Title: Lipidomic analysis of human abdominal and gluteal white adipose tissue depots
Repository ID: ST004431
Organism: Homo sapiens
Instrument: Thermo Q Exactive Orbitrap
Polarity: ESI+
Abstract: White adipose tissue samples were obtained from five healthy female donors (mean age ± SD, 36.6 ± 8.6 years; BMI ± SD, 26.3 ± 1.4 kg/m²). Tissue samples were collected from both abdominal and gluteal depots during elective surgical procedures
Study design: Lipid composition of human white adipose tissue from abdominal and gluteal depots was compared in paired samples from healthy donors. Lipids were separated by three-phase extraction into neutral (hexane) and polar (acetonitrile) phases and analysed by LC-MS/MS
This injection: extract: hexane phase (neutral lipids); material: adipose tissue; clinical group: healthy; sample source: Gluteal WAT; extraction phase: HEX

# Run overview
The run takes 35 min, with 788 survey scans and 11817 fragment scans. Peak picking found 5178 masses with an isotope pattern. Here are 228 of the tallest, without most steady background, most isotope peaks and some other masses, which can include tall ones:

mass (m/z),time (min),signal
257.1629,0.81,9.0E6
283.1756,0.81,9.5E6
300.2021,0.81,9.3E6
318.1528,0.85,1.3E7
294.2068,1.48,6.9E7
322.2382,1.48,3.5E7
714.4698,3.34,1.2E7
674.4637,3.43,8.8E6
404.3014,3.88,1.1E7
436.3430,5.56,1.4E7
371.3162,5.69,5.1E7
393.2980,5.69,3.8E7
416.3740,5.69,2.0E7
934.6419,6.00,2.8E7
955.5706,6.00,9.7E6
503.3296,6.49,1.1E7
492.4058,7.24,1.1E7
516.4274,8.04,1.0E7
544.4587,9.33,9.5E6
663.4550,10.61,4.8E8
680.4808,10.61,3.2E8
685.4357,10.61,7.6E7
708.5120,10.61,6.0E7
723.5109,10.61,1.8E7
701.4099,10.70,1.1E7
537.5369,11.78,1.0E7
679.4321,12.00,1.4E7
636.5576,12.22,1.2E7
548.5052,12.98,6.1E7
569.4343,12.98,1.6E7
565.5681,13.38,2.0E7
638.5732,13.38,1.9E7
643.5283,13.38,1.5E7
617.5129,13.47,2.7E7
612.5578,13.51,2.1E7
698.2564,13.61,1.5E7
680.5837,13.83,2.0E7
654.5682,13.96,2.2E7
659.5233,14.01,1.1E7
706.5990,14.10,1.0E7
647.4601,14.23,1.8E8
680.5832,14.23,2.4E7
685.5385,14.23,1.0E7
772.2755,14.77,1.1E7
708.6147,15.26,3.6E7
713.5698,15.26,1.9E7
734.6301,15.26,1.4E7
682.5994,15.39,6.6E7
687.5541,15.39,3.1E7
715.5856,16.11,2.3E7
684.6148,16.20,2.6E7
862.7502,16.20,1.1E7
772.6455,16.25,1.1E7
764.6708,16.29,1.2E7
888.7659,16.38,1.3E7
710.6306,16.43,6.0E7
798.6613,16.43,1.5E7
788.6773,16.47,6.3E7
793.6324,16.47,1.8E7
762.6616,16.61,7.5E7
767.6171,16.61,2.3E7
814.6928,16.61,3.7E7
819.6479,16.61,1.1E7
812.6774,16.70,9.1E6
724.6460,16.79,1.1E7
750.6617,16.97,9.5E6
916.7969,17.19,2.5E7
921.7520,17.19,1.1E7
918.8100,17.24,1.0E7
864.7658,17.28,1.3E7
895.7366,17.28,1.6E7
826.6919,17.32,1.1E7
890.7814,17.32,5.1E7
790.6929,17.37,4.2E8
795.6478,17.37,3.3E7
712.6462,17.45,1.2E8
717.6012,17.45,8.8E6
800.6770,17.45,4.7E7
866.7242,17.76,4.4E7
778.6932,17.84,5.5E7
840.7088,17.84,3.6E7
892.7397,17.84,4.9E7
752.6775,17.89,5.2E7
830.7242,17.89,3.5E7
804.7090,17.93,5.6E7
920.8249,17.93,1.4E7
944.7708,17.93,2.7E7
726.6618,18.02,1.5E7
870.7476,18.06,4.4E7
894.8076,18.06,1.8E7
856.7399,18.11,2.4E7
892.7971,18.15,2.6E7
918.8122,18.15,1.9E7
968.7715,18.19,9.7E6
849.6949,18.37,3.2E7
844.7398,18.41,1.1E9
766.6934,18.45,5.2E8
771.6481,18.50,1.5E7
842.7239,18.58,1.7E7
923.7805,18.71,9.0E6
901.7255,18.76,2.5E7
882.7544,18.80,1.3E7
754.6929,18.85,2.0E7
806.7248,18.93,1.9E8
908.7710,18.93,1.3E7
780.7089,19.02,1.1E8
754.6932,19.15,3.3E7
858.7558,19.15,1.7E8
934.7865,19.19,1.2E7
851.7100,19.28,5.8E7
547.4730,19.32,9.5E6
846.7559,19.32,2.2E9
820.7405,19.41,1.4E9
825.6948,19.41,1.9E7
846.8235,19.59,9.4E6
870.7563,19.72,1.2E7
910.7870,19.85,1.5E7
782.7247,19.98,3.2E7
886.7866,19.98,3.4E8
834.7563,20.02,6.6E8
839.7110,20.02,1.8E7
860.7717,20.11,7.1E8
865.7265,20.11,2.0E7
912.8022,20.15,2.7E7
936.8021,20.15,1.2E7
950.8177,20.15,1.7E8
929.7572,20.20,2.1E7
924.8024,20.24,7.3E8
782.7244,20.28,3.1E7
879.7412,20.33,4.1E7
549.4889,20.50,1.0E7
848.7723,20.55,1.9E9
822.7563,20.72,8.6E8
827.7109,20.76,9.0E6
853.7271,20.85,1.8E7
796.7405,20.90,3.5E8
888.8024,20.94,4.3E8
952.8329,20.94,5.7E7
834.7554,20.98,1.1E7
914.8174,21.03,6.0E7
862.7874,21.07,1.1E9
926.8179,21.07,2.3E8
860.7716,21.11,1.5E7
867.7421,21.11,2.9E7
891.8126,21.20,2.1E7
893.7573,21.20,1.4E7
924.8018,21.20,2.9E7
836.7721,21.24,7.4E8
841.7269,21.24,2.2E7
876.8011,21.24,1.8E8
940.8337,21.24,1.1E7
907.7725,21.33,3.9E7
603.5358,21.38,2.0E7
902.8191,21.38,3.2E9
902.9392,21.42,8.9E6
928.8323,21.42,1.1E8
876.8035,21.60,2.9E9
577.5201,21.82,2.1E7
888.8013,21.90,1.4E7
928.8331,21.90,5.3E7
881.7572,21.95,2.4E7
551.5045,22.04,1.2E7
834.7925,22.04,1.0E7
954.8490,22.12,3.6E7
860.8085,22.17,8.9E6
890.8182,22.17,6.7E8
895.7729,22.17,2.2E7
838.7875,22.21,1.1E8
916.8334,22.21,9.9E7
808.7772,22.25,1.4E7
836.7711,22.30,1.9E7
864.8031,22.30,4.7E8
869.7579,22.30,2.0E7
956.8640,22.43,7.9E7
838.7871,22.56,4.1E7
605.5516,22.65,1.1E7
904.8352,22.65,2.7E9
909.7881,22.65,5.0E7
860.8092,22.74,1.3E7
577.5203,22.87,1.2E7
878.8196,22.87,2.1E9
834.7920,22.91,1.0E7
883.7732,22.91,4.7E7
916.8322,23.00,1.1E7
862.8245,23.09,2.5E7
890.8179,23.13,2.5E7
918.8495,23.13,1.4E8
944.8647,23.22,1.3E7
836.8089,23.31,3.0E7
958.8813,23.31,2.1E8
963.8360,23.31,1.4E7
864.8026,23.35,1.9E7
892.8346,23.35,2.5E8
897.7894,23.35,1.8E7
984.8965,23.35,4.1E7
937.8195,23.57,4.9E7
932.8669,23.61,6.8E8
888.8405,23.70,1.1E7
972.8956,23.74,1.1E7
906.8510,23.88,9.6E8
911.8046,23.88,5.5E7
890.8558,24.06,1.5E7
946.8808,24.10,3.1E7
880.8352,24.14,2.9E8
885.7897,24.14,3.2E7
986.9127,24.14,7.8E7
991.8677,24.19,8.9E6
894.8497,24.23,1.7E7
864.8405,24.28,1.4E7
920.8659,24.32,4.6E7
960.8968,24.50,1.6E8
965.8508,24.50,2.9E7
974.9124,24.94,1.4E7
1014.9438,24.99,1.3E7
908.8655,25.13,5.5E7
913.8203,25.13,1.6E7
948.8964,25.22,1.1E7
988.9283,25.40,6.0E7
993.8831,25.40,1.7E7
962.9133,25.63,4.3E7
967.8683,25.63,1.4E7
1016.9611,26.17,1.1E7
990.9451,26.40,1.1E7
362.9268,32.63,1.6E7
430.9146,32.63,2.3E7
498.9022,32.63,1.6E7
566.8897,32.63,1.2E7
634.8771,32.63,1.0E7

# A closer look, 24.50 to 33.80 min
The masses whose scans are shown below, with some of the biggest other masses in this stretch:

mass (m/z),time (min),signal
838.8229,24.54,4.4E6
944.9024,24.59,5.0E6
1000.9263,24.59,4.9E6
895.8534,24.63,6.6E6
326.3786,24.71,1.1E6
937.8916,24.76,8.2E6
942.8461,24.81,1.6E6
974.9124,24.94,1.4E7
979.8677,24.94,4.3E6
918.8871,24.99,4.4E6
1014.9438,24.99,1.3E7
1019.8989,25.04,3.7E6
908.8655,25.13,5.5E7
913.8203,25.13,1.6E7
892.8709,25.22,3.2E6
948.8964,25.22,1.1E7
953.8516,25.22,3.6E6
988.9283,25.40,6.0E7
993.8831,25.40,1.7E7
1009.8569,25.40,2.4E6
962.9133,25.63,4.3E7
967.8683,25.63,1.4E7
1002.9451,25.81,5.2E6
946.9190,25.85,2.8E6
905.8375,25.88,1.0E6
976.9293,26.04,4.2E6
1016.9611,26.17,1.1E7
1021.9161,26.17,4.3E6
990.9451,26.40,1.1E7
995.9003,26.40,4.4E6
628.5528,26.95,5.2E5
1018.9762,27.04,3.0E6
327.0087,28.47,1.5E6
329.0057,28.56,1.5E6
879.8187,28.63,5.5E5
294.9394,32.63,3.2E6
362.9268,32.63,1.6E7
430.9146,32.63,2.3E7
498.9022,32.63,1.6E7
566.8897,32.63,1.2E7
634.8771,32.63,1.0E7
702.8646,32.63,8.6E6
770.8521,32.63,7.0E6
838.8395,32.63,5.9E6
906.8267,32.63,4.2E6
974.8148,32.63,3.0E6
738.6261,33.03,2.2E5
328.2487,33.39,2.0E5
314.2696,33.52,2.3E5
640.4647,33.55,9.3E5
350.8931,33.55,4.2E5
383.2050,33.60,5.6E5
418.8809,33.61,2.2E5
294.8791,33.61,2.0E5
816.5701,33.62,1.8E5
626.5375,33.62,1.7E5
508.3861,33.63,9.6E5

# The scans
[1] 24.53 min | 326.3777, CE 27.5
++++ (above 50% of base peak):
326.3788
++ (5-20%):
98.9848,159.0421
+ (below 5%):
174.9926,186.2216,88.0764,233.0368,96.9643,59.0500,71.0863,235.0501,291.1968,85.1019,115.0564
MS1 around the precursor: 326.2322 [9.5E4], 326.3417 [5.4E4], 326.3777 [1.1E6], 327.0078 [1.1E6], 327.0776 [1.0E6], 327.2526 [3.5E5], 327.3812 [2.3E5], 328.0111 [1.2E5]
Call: Best ion formula, uncertain: C22H48N+.

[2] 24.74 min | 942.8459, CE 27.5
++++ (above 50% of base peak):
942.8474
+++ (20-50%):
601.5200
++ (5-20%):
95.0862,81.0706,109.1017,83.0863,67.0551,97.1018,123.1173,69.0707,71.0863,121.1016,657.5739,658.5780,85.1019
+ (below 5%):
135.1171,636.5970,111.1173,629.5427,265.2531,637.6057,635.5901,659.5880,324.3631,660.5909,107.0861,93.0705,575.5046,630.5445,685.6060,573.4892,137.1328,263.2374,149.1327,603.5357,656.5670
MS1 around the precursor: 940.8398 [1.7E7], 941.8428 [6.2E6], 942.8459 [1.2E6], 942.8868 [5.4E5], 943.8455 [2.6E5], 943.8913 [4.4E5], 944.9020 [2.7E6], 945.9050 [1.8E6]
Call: Composition C58H113NNaO6+; not identified further. Another ion of the same compound would help confirm this.
Peak assignments:
- m/z 67.0551 C5H7+
- m/z 69.0707 C5H9+
- m/z 71.0863 C5H11+
- m/z 81.0706 C6H9+
- m/z 83.0863 C6H11+
- m/z 85.1019 C6H13+
- m/z 93.0705 C7H9+
- m/z 95.0862 C7H11+
- m/z 97.1018 C7H13+
- m/z 107.0861 C8H11+
- m/z 109.1017 C8H13+
- m/z 111.1173 C8H15+
- m/z 263.2374 C18H31O+
- m/z 265.2531 C18H33O+
- m/z 324.3631 C22H46N+
- m/z 573.4892 C35H66NaO4+
- m/z 601.5200 C37H70NaO4+
- m/z 630.5445 C38H73NNaO4+
- m/z 636.5970 C40H78NO4+
- m/z 658.5780 C40H77NNaO4+
- m/z 942.8474 C58H113NNaO6+ precursor

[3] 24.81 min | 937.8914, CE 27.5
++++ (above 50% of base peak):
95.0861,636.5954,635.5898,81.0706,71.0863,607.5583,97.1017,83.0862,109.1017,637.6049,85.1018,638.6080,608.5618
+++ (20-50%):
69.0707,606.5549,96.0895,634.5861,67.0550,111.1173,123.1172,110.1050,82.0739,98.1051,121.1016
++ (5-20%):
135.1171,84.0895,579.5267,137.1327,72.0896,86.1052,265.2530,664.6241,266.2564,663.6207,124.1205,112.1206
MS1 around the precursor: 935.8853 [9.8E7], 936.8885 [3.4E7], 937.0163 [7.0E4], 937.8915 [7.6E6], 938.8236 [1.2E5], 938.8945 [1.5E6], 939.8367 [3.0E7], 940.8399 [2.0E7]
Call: Composition C58H117N2O6+; not identified further. Another ion of the same compound would help confirm this.
Peak assignments:
- m/z 67.0550 C5H7+
- m/z 69.0707 C5H9+
- m/z 71.0863 C5H11+
- m/z 81.0706 C6H9+
- m/z 83.0862 C6H11+
- m/z 85.1018 C6H13+
- m/z 95.0861 C7H11+
- m/z 97.1017 C7H13+
- m/z 109.1017 C8H13+
- m/z 111.1173 C8H15+
- m/z 265.2530 C18H33O+
- m/z 636.5954 C40H78NO4+

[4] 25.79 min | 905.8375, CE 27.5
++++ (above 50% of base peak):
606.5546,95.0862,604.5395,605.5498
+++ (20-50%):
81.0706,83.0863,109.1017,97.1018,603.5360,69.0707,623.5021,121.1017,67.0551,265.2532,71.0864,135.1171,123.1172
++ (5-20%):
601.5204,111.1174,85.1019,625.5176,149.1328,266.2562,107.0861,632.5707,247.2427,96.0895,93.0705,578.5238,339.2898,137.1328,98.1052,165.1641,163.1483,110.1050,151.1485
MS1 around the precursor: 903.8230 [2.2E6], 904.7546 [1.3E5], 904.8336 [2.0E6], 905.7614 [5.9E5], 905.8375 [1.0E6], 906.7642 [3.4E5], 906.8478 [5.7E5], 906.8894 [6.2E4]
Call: Fragments with one fitting formula: 165.1641 C12H21+, 163.1483 C12H19+, 151.1485 C11H19+, 111.1174 C8H15+, 109.1017 C8H13+, 107.0861 C8H11+, 97.1018 C7H13+, 95.0862 C7H11+, 93.0705 C7H9+, 85.1019 C6H13+, 83.0863 C6H11+, 81.0706 C6H9+, 71.0864 C5H11+, 69.0707 C5H9+, 67.0551 C5H7+.

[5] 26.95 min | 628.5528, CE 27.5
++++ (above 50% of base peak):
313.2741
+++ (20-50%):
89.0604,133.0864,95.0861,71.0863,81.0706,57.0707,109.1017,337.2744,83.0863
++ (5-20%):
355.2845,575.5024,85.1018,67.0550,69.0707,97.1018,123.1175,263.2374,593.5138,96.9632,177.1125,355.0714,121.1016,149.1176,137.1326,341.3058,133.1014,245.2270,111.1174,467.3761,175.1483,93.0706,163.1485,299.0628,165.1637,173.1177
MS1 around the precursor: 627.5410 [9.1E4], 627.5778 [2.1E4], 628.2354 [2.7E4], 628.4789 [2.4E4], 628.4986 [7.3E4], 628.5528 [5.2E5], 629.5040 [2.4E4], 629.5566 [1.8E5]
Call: Best ion formula, uncertain: C37H74NO6+.
Peak assignments:
- m/z 57.0707 C4H9+
- m/z 67.0550 C5H7+
- m/z 69.0707 C5H9+
- m/z 71.0863 C5H11+
- m/z 81.0706 C6H9+
- m/z 83.0863 C6H11+
- m/z 85.1018 C6H13+
- m/z 93.0706 C7H9+
- m/z 95.0861 C7H11+
- m/z 97.1018 C7H13+
- m/z 109.1017 C8H13+
- m/z 111.1174 C8H15+
- m/z 133.1014 C10H13+
- m/z 163.1485 C12H19+
- m/z 165.1637 C12H21+
- m/z 173.1177 C9H17O3+
- m/z 175.1483 C13H19+
- m/z 245.2270 C18H29+
- m/z 263.2374 C18H31O+
- m/z 313.2741 C19H37O3+
- m/z 337.2744 C21H37O3+
- m/z 341.3058 C21H41O3+

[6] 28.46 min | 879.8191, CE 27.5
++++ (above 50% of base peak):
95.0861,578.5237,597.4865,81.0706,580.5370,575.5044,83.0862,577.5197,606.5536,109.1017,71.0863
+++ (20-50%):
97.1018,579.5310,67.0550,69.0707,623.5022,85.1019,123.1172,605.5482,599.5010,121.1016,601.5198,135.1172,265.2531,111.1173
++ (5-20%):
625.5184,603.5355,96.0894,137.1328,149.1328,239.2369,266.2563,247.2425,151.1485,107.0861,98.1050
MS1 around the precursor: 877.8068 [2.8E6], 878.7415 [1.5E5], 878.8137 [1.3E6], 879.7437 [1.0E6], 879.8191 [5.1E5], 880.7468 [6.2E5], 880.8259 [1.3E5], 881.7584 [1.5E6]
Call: Fragments with one fitting formula: 151.1485 C11H19+, 111.1173 C8H15+, 109.1017 C8H13+, 107.0861 C8H11+, 97.1018 C7H13+, 95.0861 C7H11+, 85.1019 C6H13+, 83.0862 C6H11+, 81.0706 C6H9+, 71.0863 C5H11+, 69.0707 C5H9+, 67.0550 C5H7+. The spectrum may be mixed.

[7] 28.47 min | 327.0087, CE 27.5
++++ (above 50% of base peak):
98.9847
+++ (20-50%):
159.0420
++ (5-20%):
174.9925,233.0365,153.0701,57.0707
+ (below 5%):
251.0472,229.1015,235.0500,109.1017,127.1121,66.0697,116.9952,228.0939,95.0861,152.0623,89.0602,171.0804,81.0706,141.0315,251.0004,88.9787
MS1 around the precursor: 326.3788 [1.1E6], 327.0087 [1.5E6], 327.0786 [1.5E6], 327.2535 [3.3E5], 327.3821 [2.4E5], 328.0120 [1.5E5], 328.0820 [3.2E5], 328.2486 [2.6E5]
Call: Best ion formula, uncertain: C9H19Cl3O4P+. The spectrum may be mixed.

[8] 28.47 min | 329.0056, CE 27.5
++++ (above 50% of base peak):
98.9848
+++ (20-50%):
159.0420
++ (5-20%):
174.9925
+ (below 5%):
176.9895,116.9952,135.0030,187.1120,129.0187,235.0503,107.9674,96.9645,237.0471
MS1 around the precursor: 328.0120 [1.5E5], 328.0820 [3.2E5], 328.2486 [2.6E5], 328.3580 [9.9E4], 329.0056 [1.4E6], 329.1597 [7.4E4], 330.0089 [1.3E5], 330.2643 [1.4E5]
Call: Best ion formula, uncertain: C9H19Cl3O4P+. The selected precursor is its M+2 isotope peak.

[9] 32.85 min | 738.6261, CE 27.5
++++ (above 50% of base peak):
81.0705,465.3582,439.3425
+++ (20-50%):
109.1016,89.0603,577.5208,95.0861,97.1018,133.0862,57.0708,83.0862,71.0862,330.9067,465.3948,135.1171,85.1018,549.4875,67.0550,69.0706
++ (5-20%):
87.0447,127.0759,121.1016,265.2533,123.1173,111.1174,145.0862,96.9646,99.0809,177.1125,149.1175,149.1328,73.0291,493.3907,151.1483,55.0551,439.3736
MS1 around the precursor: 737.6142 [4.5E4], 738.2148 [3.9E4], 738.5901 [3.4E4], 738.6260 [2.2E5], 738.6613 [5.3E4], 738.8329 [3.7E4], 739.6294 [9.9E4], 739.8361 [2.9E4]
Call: Best ion formula, uncertain: C44H84NO7+. The spectrum may be mixed.
Peak assignments:
- m/z 55.0551 C4H7+
- m/z 57.0708 C4H9+
- m/z 67.0550 C5H7+
- m/z 69.0706 C5H9+
- m/z 71.0862 C5H11+
- m/z 73.0291 C3H5O2+
- m/z 81.0705 C6H9+
- m/z 83.0862 C6H11+
- m/z 85.1018 C6H13+
- m/z 87.0447 C4H7O2+
- m/z 95.0861 C7H11+
- m/z 97.1018 C7H13+
- m/z 99.0809 C6H11O+
- m/z 109.1016 C8H13+
- m/z 111.1174 C8H15+
- m/z 127.0759 C7H11O2+
- m/z 145.0862 C7H13O3+
- m/z 151.1483 C11H19+
- m/z 265.2533 C18H33O+
- m/z 439.3425 C26H47O5+
- m/z 465.3582 C28H49O5+
- m/z 465.3948 C29H53O4+
- m/z 493.3907 C30H53O5+
- m/z 577.5208 C37H69O4+

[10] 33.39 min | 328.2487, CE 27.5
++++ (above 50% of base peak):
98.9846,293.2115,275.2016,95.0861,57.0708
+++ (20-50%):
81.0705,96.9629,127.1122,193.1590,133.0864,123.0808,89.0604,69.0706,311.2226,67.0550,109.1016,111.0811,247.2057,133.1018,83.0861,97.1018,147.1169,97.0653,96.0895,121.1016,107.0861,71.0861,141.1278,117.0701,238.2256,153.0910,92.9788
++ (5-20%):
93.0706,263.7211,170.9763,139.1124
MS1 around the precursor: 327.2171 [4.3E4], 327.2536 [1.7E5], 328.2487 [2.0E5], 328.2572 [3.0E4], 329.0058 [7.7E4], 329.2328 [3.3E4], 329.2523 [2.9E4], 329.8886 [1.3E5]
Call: C18H34NO4+; most likely C18H30O4 as [M+NH4]+. No structure assigned.
Peak assignments:
- m/z 57.0708 C4H9+
- m/z 67.0550 C5H7+
- m/z 69.0706 C5H9+
- m/z 71.0861 C5H11+
- m/z 81.0705 C6H9+
- m/z 83.0861 C6H11+
- m/z 93.0706 C7H9+
- m/z 95.0861 C7H11+
- m/z 97.0653 C6H9O+
- m/z 97.1018 C7H13+
- m/z 107.0861 C8H11+
- m/z 109.1016 C8H13+
- m/z 111.0811 C7H11O+
- m/z 117.0701 C9H9+
- m/z 123.0808 C8H11O+
- m/z 127.1122 C8H15O+
- m/z 133.1018 C10H13+
- m/z 139.1124 C9H15O+
- m/z 141.1278 C9H17O+
- m/z 147.1169 C11H15+
- m/z 153.0910 C9H13O2+
- m/z 193.1590 C13H21O+
- m/z 275.2016 C18H27O2+ (2 H2O + NH3 lost)
- m/z 293.2115 C18H29O3+ (H2O + NH3 lost)
- m/z 311.2226 C18H31O4+ (NH3 lost)

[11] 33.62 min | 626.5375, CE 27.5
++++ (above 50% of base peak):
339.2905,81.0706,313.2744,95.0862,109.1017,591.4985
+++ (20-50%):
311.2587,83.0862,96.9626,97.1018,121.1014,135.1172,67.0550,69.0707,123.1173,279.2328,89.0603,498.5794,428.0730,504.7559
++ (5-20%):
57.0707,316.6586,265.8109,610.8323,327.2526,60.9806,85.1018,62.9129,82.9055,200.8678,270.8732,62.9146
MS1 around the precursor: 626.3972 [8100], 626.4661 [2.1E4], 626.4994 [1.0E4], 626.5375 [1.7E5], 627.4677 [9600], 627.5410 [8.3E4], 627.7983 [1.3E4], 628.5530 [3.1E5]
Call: Best ion formula, uncertain: C37H72NO6+.
Peak assignments:
- m/z 57.0707 C4H9+
- m/z 67.0550 C5H7+
- m/z 69.0707 C5H9+
- m/z 81.0706 C6H9+
- m/z 83.0862 C6H11+
- m/z 85.1018 C6H13+
- m/z 95.0862 C7H11+
- m/z 97.1018 C7H13+
- m/z 109.1017 C8H13+
- m/z 279.2328 C18H31O2+
- m/z 311.2587 C19H35O3+
- m/z 313.2744 C19H37O3+
- m/z 339.2905 C21H39O3+

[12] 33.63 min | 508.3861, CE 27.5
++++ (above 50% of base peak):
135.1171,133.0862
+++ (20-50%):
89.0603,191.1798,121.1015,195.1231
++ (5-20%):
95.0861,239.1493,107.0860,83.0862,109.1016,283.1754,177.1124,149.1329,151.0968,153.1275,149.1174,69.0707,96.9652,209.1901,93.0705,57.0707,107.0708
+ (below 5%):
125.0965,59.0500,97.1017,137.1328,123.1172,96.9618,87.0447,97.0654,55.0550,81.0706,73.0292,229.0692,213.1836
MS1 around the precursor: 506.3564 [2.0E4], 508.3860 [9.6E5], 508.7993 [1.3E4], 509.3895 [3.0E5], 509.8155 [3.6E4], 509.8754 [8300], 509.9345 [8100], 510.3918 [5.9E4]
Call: C26H54NO8+; most likely C26H50O8 as [M+NH4]+. No structure assigned.
Peak assignments:
- m/z 57.0707 C4H9+
- m/z 69.0707 C5H9+
- m/z 83.0862 C6H11+
- m/z 89.0603 C4H9O2+
- m/z 93.0705 C7H9+
- m/z 95.0861 C7H11+
- m/z 107.0708 C4H11O3+
- m/z 107.0860 C8H11+
- m/z 109.1016 C8H13+
- m/z 133.0862 C6H13O3+
- m/z 151.0968 C6H15O4+
- m/z 153.1275 C10H17O+
- m/z 177.1124 C8H17O4+
- m/z 191.1798 C14H23+
- m/z 195.1231 C8H19O5+
- m/z 209.1901 C14H25O+
- m/z 239.1493 C10H23O6+

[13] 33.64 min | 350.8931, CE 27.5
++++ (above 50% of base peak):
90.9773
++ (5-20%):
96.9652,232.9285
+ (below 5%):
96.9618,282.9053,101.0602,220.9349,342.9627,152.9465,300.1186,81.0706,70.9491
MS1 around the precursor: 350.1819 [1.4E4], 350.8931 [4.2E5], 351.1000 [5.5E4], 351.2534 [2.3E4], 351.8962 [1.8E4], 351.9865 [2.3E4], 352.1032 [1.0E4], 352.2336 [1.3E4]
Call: Likely inorganic or metal-containing ion.

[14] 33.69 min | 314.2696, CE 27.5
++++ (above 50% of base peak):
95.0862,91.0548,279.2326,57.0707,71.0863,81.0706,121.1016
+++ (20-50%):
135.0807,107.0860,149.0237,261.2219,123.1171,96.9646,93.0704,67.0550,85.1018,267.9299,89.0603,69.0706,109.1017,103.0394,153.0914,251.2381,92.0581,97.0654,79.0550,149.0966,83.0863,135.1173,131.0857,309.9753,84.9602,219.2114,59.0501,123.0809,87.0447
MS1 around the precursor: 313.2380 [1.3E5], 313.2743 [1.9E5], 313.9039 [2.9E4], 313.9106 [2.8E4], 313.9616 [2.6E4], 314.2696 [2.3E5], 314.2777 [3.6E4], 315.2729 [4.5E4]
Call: Neutral losses: H2O + NH3 to 279.2326. Fragments with one fitting formula: 109.1017 C8H13+, 107.0860 C8H11+, 103.0394 C4H7O3+, 97.0654 C6H9O+, 95.0862 C7H11+, 93.0704 C7H9+, 91.0548 C7H7+, 89.0603 C4H9O2+, 87.0447 C4H7O2+, 85.1018 C6H13+, 83.0863 C6H11+, 81.0706 C6H9+, 79.0550 C6H7+, 71.0863 C5H11+, 69.0706 C5H9+, 67.0550 C5H7+, 57.0707 C4H9+. Possible markers: 91.0548 (benzyl or tropylium), 89.0603 (polyethylene glycol unit). The spectrum may be mixed.

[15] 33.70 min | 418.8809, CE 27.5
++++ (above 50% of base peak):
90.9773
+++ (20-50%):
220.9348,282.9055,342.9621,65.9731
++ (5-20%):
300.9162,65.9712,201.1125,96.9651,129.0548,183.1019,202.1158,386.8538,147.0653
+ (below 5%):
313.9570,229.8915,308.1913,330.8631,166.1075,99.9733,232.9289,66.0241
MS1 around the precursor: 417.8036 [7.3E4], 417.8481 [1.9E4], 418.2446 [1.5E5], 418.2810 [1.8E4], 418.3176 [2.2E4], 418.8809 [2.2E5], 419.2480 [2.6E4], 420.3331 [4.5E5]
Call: Likely inorganic or metal-containing ion.

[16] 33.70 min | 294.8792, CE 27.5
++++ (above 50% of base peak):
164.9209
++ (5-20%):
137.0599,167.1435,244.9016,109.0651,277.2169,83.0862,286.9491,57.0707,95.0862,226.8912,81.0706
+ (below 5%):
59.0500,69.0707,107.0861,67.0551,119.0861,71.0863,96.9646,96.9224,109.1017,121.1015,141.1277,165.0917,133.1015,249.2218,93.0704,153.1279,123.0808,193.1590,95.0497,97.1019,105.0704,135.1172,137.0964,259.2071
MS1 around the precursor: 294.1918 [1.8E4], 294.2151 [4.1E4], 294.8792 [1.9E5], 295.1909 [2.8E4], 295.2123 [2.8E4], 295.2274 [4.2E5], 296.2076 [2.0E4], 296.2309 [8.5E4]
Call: Fragments with one fitting formula: 83.0862 C6H11+, 81.0706 C6H9+, 57.0707 C4H9+. The spectrum may be mixed.

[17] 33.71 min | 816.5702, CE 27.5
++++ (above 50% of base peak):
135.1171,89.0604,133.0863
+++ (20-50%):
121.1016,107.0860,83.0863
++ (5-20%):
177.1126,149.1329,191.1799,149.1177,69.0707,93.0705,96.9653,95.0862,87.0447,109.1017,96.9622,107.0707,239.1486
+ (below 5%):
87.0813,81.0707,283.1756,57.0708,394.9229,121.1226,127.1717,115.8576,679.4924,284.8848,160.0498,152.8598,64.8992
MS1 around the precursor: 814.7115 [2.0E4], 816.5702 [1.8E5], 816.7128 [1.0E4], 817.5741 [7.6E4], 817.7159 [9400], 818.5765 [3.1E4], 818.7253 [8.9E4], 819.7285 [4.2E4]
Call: Best ion formula, uncertain: C40H82NO15+. This spectrum alone may not be enough to confirm it.
Peak assignments:
- m/z 57.0708 C4H9+
- m/z 69.0707 C5H9+
- m/z 81.0707 C6H9+
- m/z 83.0863 C6H11+
- m/z 87.0447 C4H7O2+
- m/z 87.0813 C5H11O+
- m/z 89.0604 C4H9O2+
- m/z 93.0705 C7H9+
- m/z 95.0862 C7H11+
- m/z 107.0707 C4H11O3+
- m/z 107.0860 C8H11+
- m/z 109.1017 C8H13+
- m/z 133.0863 C6H13O3+
- m/z 177.1126 C8H17O4+
- m/z 191.1799 C14H23+
- m/z 283.1756 C12H27O7+
Candidates for C40H78O15 [M+NH4]+, with the chance of each:
- CCCCCCCC(=O)OCCOCCOCCOCCOCCOCCOCCOCCOCCOCCOCCOCCOC(=O)CCCCCCC (31%)
- CCCCCCCCCC(=O)OCCOCCOCCOCCOCCOCCOCCOCCOCCOCCOCCOCCOC(=O)CCCCC (8%)
- CCCCC(CC)C(=O)OCCOCCOCCOCCOCCOCCOCCOCCOCCOCCOCCOCCOC(=O)C(CC)CCCC (8%)
- CCCCCCCC(=O)OCCOCCOCCOCCOCCOCCOCCOCCOCCOCCOCCOCCOC(=O)C(CC)CCCC (6%)
- none of these (47%)

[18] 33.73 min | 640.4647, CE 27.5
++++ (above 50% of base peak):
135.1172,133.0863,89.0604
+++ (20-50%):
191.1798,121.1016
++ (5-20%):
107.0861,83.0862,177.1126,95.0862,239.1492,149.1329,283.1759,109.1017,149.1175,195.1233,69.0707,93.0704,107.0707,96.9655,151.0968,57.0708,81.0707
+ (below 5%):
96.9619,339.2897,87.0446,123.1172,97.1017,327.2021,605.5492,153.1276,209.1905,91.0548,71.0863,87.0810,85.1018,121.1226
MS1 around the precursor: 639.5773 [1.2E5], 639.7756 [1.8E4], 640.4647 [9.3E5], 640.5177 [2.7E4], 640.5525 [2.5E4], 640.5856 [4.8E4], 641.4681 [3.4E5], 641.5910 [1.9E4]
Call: Best ion formula, uncertain: C32H66NO11+. This spectrum alone may not be enough to confirm it.
Peak assignments:
- m/z 57.0708 C4H9+
- m/z 69.0707 C5H9+
- m/z 81.0707 C6H9+
- m/z 83.0862 C6H11+
- m/z 87.0446 C4H7O2+
- m/z 89.0604 C4H9O2+
- m/z 93.0704 C7H9+
- m/z 95.0862 C7H11+
- m/z 107.0707 C4H11O3+
- m/z 107.0861 C8H11+
- m/z 109.1017 C8H13+
- m/z 133.0863 C6H13O3+
- m/z 151.0968 C6H15O4+
- m/z 177.1126 C8H17O4+
- m/z 191.1798 C14H23+
- m/z 195.1233 C8H19O5+
- m/z 239.1492 C10H23O6+
- m/z 283.1759 C12H27O7+

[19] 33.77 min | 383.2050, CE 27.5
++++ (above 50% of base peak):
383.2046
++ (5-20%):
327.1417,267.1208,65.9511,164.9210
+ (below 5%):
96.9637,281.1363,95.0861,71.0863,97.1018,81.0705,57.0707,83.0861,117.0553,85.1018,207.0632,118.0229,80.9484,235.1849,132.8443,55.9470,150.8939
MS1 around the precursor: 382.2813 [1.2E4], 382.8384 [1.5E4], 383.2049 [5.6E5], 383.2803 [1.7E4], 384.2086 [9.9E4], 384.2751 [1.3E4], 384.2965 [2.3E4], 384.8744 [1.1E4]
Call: Best ion formula, uncertain: C18H32NaO7+.

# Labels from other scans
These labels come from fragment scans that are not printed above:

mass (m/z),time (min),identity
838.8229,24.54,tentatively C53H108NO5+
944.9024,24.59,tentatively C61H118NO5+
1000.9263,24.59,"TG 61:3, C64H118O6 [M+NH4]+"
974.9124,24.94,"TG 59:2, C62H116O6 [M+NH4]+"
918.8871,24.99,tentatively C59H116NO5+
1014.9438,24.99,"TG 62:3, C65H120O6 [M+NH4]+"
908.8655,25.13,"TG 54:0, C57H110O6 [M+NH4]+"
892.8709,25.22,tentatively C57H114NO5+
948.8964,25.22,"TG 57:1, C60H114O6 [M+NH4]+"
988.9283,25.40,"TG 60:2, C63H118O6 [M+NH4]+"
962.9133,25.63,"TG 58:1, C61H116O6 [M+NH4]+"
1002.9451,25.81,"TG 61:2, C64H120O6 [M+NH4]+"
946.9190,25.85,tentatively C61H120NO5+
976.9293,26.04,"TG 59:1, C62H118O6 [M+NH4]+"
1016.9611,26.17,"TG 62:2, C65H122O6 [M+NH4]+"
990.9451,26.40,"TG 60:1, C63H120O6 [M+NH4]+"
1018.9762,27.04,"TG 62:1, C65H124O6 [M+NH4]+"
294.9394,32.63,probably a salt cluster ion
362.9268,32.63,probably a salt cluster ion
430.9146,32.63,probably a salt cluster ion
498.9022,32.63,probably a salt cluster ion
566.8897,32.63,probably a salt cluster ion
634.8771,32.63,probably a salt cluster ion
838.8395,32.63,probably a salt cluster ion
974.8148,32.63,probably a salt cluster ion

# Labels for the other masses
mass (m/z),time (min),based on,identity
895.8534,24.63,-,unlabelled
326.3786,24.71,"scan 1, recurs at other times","tentatively C22H48N+ (perhaps background, or a peak's tail)"
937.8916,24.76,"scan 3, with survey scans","probably an isotope peak of 934.8822, and not the ion that its scan alone suggests"
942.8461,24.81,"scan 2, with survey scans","probably an isotope peak of 939.8367, and not the ion that its scan alone suggests"
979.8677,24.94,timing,probably [M+Na]+ of the molecule that gives 974.9124 (TG 59:2)
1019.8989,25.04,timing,probably [M+Na]+ of the molecule that gives 1014.9438 (TG 62:3)
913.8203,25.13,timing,probably [M+Na]+ of the molecule that gives 908.8655 (TG 54:0)
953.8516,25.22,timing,probably [M+Na]+ of the molecule that gives 948.8964 (TG 57:1)
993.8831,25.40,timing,probably [M+Na]+ of the molecule that gives 988.9283 (TG 60:2)
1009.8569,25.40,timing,probably [M+K]+ of the molecule that gives 988.9283 (TG 60:2)
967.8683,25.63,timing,probably [M+Na]+ of the molecule that gives 962.9133 (TG 58:1)
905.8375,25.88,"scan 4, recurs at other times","unlabelled (perhaps background, or a peak's tail)"
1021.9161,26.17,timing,probably [M+Na]+ of the molecule that gives 1016.9611 (TG 62:2)
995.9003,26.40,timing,probably [M+Na]+ of the molecule that gives 990.9451 (TG 60:1)
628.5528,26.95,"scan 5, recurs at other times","tentatively C37H74NO6+ (perhaps background, or a peak's tail)"
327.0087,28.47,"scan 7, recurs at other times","tentatively C9H19Cl3O4P+ (the spectrum may be mixed) (perhaps background, or a peak's tail)"
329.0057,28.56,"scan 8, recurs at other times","perhaps an isotope peak of C9H19Cl3O4P+ (perhaps background, or a peak's tail)"
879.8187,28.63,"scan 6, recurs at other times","unlabelled (perhaps background, or a peak's tail)"
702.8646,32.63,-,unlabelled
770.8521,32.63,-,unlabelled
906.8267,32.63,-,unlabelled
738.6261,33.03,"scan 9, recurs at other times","tentatively C44H84NO7+ (the spectrum may be mixed) (perhaps background, or a peak's tail)"
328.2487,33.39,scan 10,probably C18H30O4 [M+NH4]+
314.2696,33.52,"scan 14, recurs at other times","unlabelled (perhaps background, or a peak's tail)"
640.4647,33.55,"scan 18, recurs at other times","tentatively C32H66NO11+ (perhaps background, or a peak's tail)"
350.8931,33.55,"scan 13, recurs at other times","probably an inorganic or metal-containing ion (perhaps background, or a peak's tail)"
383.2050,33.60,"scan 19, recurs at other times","tentatively C18H32NaO7+ (perhaps background, or a peak's tail)"
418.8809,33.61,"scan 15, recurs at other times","probably an inorganic or metal-containing ion (perhaps background, or a peak's tail)"
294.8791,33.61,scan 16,unlabelled
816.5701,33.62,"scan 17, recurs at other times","tentatively C40H82NO15+ (perhaps background, or a peak's tail)"
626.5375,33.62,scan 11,tentatively C37H72NO6+
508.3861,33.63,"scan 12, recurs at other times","probably C26H50O8 [M+NH4]+ (perhaps background, or a peak's tail)"

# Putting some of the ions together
- At 24.94 min, 2 masses probably come from one molecule, TG 59:2 (C62H116O6): 974.9124 [M+NH4]+ and 979.8677 [M+Na]+.
- At 24.99 min, 2 masses probably come from one molecule, TG 62:3 (C65H120O6): 1014.9438 [M+NH4]+ and 1019.8989 [M+Na]+.
- At 25.13 min, 2 masses probably come from one molecule, TG 54:0 (C57H110O6): 908.8655 [M+NH4]+ and 913.8203 [M+Na]+.
- At 25.22 min, 2 masses probably come from one molecule, TG 57:1 (C60H114O6): 948.8964 [M+NH4]+ and 953.8516 [M+Na]+.
- At 25.40 min, 3 masses probably come from one molecule, TG 60:2 (C63H118O6): 988.9283 [M+NH4]+, 993.8831 [M+Na]+ and 1009.8569 [M+K]+.
- At 25.63 min, 2 masses probably come from one molecule, TG 58:1 (C61H116O6): 962.9133 [M+NH4]+ and 967.8683 [M+Na]+.
- At 26.17 min, 2 masses probably come from one molecule, TG 62:2 (C65H122O6): 1016.9611 [M+NH4]+ and 1021.9161 [M+Na]+.
- At 26.40 min, 2 masses probably come from one molecule, TG 60:1 (C63H120O6): 990.9451 [M+NH4]+ and 995.9003 [M+Na]+.